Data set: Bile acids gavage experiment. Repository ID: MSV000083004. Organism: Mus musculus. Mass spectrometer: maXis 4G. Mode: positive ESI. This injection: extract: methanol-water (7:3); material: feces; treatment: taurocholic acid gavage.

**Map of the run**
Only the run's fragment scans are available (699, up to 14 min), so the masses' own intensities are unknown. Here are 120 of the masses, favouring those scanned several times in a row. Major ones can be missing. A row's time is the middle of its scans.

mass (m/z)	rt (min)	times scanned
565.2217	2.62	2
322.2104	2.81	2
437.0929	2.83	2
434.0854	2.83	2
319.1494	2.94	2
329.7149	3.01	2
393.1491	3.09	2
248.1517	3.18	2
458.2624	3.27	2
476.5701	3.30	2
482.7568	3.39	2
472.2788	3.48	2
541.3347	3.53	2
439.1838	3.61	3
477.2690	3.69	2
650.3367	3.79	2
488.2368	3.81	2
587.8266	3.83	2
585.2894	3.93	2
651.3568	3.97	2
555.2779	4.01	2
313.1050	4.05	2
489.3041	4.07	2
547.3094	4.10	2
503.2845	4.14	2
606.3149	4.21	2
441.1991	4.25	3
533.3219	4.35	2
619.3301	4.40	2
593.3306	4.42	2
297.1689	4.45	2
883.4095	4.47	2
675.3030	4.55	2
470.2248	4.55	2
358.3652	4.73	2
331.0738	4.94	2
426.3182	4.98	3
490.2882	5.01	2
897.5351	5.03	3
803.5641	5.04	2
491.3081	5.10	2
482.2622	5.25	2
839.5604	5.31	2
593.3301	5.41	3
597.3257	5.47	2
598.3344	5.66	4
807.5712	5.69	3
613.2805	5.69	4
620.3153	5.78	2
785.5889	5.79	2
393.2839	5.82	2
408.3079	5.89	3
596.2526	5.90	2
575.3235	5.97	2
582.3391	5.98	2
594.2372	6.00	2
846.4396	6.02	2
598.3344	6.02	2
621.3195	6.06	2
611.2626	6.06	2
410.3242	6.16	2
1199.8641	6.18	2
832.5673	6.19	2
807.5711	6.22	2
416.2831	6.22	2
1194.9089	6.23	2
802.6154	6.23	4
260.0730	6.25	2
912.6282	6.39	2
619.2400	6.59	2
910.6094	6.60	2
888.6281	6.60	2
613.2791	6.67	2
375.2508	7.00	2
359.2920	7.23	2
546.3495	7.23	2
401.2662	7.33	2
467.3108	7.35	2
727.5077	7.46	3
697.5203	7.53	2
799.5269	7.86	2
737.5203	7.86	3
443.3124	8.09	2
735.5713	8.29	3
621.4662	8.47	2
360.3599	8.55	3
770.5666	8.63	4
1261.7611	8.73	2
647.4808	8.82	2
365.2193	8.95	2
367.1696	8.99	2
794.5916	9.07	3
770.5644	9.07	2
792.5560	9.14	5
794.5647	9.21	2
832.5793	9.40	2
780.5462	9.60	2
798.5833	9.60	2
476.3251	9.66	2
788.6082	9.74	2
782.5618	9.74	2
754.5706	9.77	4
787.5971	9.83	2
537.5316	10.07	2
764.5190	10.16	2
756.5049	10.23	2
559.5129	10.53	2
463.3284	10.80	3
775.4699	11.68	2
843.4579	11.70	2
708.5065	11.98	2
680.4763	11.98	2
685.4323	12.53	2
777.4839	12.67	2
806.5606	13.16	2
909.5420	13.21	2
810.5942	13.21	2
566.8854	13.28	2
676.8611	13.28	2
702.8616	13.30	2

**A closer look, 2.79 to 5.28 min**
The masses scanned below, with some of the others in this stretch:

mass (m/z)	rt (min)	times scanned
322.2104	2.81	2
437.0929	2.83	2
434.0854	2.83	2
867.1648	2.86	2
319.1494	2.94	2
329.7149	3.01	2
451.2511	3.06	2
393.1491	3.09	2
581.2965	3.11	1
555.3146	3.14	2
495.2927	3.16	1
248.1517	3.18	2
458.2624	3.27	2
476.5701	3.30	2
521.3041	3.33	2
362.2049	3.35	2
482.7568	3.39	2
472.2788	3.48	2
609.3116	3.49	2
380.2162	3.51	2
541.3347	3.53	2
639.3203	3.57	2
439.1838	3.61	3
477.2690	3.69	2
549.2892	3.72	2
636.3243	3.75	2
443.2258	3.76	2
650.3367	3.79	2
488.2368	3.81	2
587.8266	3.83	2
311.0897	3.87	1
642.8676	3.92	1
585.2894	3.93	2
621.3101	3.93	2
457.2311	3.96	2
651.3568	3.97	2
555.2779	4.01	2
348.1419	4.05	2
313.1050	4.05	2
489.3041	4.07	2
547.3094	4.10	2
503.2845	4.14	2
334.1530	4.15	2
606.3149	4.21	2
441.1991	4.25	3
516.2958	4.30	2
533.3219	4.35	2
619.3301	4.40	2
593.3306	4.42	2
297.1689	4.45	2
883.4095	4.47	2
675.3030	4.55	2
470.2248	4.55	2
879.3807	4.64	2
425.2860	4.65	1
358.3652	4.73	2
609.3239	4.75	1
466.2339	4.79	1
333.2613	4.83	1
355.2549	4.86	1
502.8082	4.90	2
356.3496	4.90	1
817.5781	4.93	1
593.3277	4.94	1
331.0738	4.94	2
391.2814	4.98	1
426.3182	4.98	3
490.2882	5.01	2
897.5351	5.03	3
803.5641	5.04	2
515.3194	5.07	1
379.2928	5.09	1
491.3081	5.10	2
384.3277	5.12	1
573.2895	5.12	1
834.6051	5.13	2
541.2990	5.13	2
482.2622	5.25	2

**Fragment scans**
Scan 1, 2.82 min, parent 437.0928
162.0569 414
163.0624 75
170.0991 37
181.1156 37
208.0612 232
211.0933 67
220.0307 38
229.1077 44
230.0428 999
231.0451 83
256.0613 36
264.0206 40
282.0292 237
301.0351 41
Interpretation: The ion is C20H18N2NaO8+.
Fragment ions:
208.0612: C10H10NO4+
230.0428: C10H9NNaO4+
301.0351: C15H9O7+

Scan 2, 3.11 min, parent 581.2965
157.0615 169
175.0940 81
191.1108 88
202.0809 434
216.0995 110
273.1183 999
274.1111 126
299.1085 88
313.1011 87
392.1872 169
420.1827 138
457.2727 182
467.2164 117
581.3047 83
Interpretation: No formula scored well. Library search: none.

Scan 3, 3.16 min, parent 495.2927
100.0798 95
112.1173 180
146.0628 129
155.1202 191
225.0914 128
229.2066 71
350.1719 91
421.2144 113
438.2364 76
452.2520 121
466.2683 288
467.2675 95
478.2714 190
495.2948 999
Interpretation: C28H39N4O4+; most likely C28H38N4O4 as [M+H]+. No structure assigned. Likely class: Macrolactams.
Possible structures for C28H38N4O4 [M+H]+ (probability):
O=C1CC2NCCCNCCCCN(CCCN1)C(=O)CCc1ccc(O)c(c1)Oc1ccc2cc1 (in silico): 18%
none of these: 82%
Fragment ions:
225.0914: C15H13O2+
350.1719: C20H22N4O2+•
421.2144: C25H29N2O4+
438.2364: C25H32N3O4+
452.2520: C26H34N3O4+
466.2683: C27H36N3O4+
467.2675: C26H35N4O4+
478.2714: C28H36N3O4+
495.2948: precursor

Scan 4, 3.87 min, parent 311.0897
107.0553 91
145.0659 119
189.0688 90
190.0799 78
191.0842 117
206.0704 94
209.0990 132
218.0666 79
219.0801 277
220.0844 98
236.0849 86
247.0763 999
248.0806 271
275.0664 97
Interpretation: The ion is C18H15O5+.
Fragment ions:
145.0659: C10H9O+
189.0688: C15H9+
219.0801: C16H11O+
247.0763: C17H11O2+

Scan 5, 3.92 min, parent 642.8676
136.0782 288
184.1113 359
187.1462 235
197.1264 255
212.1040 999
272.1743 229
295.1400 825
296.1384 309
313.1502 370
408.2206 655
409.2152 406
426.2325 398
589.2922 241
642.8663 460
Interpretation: No formula scored well. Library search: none.

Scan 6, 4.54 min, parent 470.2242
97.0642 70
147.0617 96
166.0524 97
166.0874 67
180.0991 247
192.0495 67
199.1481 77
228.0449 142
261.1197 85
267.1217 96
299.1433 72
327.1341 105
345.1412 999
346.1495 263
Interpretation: No formula scored well. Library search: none.

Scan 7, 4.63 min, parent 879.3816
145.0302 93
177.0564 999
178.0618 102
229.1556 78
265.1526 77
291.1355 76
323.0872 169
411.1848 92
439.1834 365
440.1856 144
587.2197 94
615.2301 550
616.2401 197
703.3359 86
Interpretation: Best ion formula, uncertain: C48H55N4O12+.
Fragment ions:
177.0564: C13H7N+•
229.1556: C11H21N2O3+
291.1355: C15H19N2O4+
587.2197: C36H31N2O6+
616.2401: C31H38NO12+

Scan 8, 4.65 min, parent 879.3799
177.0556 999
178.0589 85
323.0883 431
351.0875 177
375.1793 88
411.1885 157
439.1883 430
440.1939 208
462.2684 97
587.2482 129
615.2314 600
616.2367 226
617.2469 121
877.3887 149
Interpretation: Best ion formula, uncertain: C48H55N4O12+. A better scan would help confirm this.
Fragment ions:
177.0556: C10H9O3+

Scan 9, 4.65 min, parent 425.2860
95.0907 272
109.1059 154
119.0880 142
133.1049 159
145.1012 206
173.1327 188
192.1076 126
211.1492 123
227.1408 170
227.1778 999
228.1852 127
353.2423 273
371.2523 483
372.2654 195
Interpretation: Best ion formula, uncertain: C24H41O6+.

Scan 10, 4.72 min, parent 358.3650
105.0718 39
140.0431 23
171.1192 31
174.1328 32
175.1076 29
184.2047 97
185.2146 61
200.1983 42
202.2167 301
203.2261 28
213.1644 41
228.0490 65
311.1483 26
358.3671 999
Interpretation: Best ion formula, uncertain: C22H48NO2+.
Fragment ions:
202.2167: C12H28NO+
358.3671: precursor

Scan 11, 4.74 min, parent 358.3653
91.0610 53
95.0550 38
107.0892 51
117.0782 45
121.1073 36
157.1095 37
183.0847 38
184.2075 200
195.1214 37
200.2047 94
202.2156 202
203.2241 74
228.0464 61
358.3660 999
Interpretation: Best ion formula, uncertain: C22H48NO2+.

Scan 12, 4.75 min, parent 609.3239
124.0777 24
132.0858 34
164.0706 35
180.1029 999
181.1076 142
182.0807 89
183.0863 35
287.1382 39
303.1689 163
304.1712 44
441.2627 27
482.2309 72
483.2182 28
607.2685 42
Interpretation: C33H45N4O7+; most likely C33H44N4O7 as [M+H]+. No structure assigned. Likely class: Tetrapyrroles and derivatives.
Fragment ions:
180.1029: C10H14NO2+
182.0807: C9H12NO3+

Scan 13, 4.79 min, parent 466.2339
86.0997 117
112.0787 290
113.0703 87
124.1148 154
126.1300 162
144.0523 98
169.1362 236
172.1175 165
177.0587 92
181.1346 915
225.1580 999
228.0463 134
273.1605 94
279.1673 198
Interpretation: No formula scored well. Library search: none.

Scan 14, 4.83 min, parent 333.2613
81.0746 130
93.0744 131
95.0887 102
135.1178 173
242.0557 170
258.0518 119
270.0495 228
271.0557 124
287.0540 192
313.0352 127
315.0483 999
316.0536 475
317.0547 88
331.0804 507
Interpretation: Best ion formula, uncertain: C18H37O5+. A better scan would help confirm this. Some main peaks are unassigned, so the spectrum may be mixed.

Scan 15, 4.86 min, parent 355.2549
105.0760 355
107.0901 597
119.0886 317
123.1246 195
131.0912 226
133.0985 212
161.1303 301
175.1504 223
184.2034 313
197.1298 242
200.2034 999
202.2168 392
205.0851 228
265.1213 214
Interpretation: No formula scored well. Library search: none.

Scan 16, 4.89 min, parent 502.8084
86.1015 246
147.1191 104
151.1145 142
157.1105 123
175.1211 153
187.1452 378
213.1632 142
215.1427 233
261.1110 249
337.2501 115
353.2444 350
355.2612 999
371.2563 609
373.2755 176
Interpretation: No formula scored well. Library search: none.

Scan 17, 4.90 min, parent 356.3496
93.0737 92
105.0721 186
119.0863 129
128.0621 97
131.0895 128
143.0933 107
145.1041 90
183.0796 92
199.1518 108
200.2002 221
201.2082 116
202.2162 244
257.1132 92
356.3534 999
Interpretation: Best ion formula, uncertain: C22H46NO2+.

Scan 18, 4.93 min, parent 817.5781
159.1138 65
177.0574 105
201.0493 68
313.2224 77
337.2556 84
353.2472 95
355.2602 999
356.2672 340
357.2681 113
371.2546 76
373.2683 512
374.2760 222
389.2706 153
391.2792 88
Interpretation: The ion is C48H81O10+. Some main peaks are unassigned, so the spectrum may be mixed.

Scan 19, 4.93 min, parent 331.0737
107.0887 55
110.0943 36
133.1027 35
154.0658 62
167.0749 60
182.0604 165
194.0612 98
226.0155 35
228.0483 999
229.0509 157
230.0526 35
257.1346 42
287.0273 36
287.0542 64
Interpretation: Best ion formula, uncertain: C16H15N2O4S+.
Fragment ions:
154.0658: C11H8N+
182.0604: C12H8NO+
194.0612: C13H8NO+
228.0483: C13H10NOS+

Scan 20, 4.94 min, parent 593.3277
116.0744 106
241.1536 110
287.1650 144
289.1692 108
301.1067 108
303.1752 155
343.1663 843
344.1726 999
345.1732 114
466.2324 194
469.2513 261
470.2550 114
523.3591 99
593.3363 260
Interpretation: C33H45N4O6+; most likely C33H44N4O6 as [M+H]+. No structure assigned. Likely class: Tetrapyrroles and derivatives. A better scan would help confirm this.
Possible structures for C33H44N4O6 [M+H]+ (probability):
CCC1=C(C)C(=O)NC1CC1=NC(=Cc2[nH]c(CC3NC(=O)C(CC)C3C)c(C)c2CCC(=O)O)C(CCC(=O)O)=C1C (in silico): 10%
CCC=C(C)C(Cc1[nH]c(C=C2N=C(CC3NC(=O)C(C)=C3CC)C(C)=C2CCC(=O)O)c(CCC(=O)O)c1C)NC=O: 3%
none of these: 87%
Fragment ions:
241.1536: C12H21N2O3+
287.1650: C18H23O3+
289.1692: C20H21N2+
303.1752: C22H23O+
343.1663: C19H23N2O4+
344.1726: C19H24N2O4+•
466.2324: C26H32N3O5+
469.2513: C30H33N2O3+
593.3363: precursor

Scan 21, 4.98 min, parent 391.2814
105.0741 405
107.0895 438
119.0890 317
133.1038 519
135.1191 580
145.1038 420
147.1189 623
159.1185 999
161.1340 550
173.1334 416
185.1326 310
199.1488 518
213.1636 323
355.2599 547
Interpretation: The ion is C24H39O4+. A better scan would help confirm this. Some main peaks are unassigned, so the spectrum may be mixed.

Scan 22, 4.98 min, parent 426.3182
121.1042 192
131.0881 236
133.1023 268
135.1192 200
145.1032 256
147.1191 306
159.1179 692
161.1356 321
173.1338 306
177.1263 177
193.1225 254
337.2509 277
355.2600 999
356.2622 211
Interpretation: The ion is C24H44NO5+.

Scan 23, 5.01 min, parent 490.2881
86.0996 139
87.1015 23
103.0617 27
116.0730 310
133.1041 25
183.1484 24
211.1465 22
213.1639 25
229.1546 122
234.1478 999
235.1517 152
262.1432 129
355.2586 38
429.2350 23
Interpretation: Best ion formula, uncertain: C26H40N3O6+. A better scan would help confirm this.
Fragment ions:
229.1546: C11H21N2O3+
234.1478: C14H20NO2+
262.1432: C15H20NO3+

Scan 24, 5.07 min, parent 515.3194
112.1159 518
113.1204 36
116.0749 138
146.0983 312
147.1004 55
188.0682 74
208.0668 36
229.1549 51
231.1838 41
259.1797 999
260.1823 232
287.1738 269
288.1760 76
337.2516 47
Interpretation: C28H43N4O5+; most likely C28H42N4O5 as [M+H]+. No structure assigned. Likely class: Carboxylic acids and derivatives.
Fragment ions:
229.1549: C11H21N2O3+
259.1797: C16H23N2O+

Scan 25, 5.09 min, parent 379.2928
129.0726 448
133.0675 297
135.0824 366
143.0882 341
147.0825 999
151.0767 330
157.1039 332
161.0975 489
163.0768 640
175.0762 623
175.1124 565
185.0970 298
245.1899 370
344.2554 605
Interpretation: Low-mass fragments fit 151.0767 C9H11O2+. No formula scored well. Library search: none.

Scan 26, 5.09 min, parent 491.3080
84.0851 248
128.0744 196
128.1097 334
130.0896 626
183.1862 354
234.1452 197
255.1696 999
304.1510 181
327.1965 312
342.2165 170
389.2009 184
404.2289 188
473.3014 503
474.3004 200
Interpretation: Best ion formula, uncertain: C27H43N2O6+. A better scan would help confirm this.
Fragment ions:
183.1862: C11H23N2+
255.1696: C13H23N2O3+
327.1965: C21H27O3+
342.2165: C17H30N2O5+•
404.2289: C22H32N2O5+•
473.3014: C27H41N2O5+

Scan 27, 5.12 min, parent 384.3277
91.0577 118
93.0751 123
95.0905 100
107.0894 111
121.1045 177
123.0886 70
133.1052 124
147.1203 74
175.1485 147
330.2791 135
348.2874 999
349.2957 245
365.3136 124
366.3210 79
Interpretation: Formula candidates: C23H46NOS+, score 0.25. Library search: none.

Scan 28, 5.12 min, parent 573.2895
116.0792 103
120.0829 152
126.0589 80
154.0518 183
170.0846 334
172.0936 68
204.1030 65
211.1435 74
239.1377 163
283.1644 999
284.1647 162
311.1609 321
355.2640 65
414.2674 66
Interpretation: Best ion formula, uncertain: C29H41N4O8+. A better scan would help confirm this.
Fragment ions:
154.0518: C10H6N2+•
170.0846: C11H10N2+•
204.1030: C12H14NO2+
211.1435: C11H19N2O2+
239.1377: C12H19N2O3+
283.1644: C14H23N2O4+
284.1647: C18H22NO2+
311.1609: C15H23N2O5+
355.2640: C24H35O2+

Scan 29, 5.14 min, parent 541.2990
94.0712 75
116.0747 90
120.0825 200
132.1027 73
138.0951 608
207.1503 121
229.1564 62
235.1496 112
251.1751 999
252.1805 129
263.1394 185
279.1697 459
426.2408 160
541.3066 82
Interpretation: Best ion formula, uncertain: C29H41N4O6+. A better scan would help confirm this.
Fragment ions:
132.1027: C6H14NO2+
207.1503: C12H19N2O+
229.1564: C11H21N2O3+
235.1496: C18H19+
251.1751: C14H23N2O2+
263.1394: C14H19N2O3+
279.1697: C15H23N2O3+
426.2408: C24H32N3O4+
541.3066: precursor

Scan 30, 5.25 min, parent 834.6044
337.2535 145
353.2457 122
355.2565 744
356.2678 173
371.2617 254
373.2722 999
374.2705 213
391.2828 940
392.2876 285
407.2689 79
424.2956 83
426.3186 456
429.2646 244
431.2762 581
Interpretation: Best ion formula, uncertain: C48H84NO10+. Likely class: Steroids and steroid derivatives.
Fragment ions:
337.2535: C24H33O+
353.2457: C24H33O2+
371.2617: C27H33N+•
373.2722: C24H37O3+
374.2705: C23H36NO3+
391.2828: C24H39O4+
426.3186: C31H40N+
429.2646: C26H37O5+
431.2762: C33H35+

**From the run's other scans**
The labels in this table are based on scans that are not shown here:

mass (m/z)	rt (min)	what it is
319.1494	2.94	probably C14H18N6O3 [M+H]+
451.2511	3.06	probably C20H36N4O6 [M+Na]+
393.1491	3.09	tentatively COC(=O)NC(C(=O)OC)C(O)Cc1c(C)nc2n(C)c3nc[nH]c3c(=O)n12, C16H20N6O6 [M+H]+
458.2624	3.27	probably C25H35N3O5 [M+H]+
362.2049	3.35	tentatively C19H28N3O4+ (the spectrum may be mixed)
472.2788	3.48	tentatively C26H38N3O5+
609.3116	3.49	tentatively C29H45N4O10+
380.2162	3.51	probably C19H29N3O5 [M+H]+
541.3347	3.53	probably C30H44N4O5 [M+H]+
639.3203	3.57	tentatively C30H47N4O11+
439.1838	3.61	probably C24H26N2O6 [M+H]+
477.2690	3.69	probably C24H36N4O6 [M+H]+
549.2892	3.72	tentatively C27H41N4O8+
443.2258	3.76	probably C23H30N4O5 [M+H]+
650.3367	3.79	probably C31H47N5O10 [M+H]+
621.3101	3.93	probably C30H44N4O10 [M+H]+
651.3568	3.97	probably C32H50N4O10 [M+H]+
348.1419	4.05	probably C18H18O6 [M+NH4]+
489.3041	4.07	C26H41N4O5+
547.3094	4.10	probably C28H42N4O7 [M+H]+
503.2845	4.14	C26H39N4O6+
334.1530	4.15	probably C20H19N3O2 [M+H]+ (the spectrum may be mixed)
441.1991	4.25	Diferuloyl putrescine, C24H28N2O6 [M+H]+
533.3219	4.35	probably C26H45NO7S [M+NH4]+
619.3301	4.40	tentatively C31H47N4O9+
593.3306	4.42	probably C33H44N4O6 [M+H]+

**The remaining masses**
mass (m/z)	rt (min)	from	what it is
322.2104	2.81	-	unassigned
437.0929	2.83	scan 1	C20H18N2NaO8+
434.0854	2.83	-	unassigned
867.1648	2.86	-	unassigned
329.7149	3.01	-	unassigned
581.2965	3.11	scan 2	unassigned
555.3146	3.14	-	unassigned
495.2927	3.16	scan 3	probably C28H38N4O4 [M+H]+
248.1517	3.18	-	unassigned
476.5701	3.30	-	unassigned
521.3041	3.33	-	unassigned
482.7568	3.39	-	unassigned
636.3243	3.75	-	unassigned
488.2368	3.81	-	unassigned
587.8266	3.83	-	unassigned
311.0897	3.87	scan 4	C18H15O5+
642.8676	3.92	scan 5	unassigned
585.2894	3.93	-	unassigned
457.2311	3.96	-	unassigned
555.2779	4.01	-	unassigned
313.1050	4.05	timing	probably [M+H-H2O]+ of the molecule that gives 348.1419 (C18H18O6)
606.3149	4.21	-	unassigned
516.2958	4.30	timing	probably [M+H]+ of the molecule that gives 533.3219 (C26H45NO7S)
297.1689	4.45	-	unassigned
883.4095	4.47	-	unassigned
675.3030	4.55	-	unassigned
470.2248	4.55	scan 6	unassigned
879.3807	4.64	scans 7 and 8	tentatively C48H55N4O12+
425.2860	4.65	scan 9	tentatively C24H41O6+
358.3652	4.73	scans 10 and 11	tentatively C22H48NO2+
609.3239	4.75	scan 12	probably C33H44N4O7 [M+H]+
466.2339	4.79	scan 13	unassigned
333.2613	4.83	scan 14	tentatively C18H37O5+ (the spectrum may be mixed)
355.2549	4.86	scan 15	unassigned
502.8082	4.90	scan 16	unassigned
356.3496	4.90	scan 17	tentatively C22H46NO2+
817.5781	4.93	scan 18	probably C48H81O10+ (the spectrum may be mixed)
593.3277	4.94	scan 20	probably C33H44N4O6 [M+H]+
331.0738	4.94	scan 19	tentatively C16H15N2O4S+
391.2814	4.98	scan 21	probably C24H39O4+ (the spectrum may be mixed)
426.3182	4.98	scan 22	probably C24H44NO5+
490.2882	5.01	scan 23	tentatively C26H40N3O6+
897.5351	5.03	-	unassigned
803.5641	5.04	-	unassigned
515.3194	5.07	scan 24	probably C28H42N4O5 [M+H]+
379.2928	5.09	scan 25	unassigned
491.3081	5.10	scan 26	tentatively C27H43N2O6+
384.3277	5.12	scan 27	unassigned
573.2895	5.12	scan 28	tentatively C29H41N4O8+
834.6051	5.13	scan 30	tentatively C48H84NO10+
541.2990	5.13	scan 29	tentatively C29H41N4O6+
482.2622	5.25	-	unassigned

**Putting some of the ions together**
- At 4.05 min, 2 masses probably come from one molecule, C18H18O6: 348.1419 [M+NH4]+ and 313.1050 [M+H-H2O]+.
- At 4.35 min, 2 masses probably come from one molecule, C26H45NO7S: 533.3219 [M+NH4]+ and 516.2958 [M+H]+.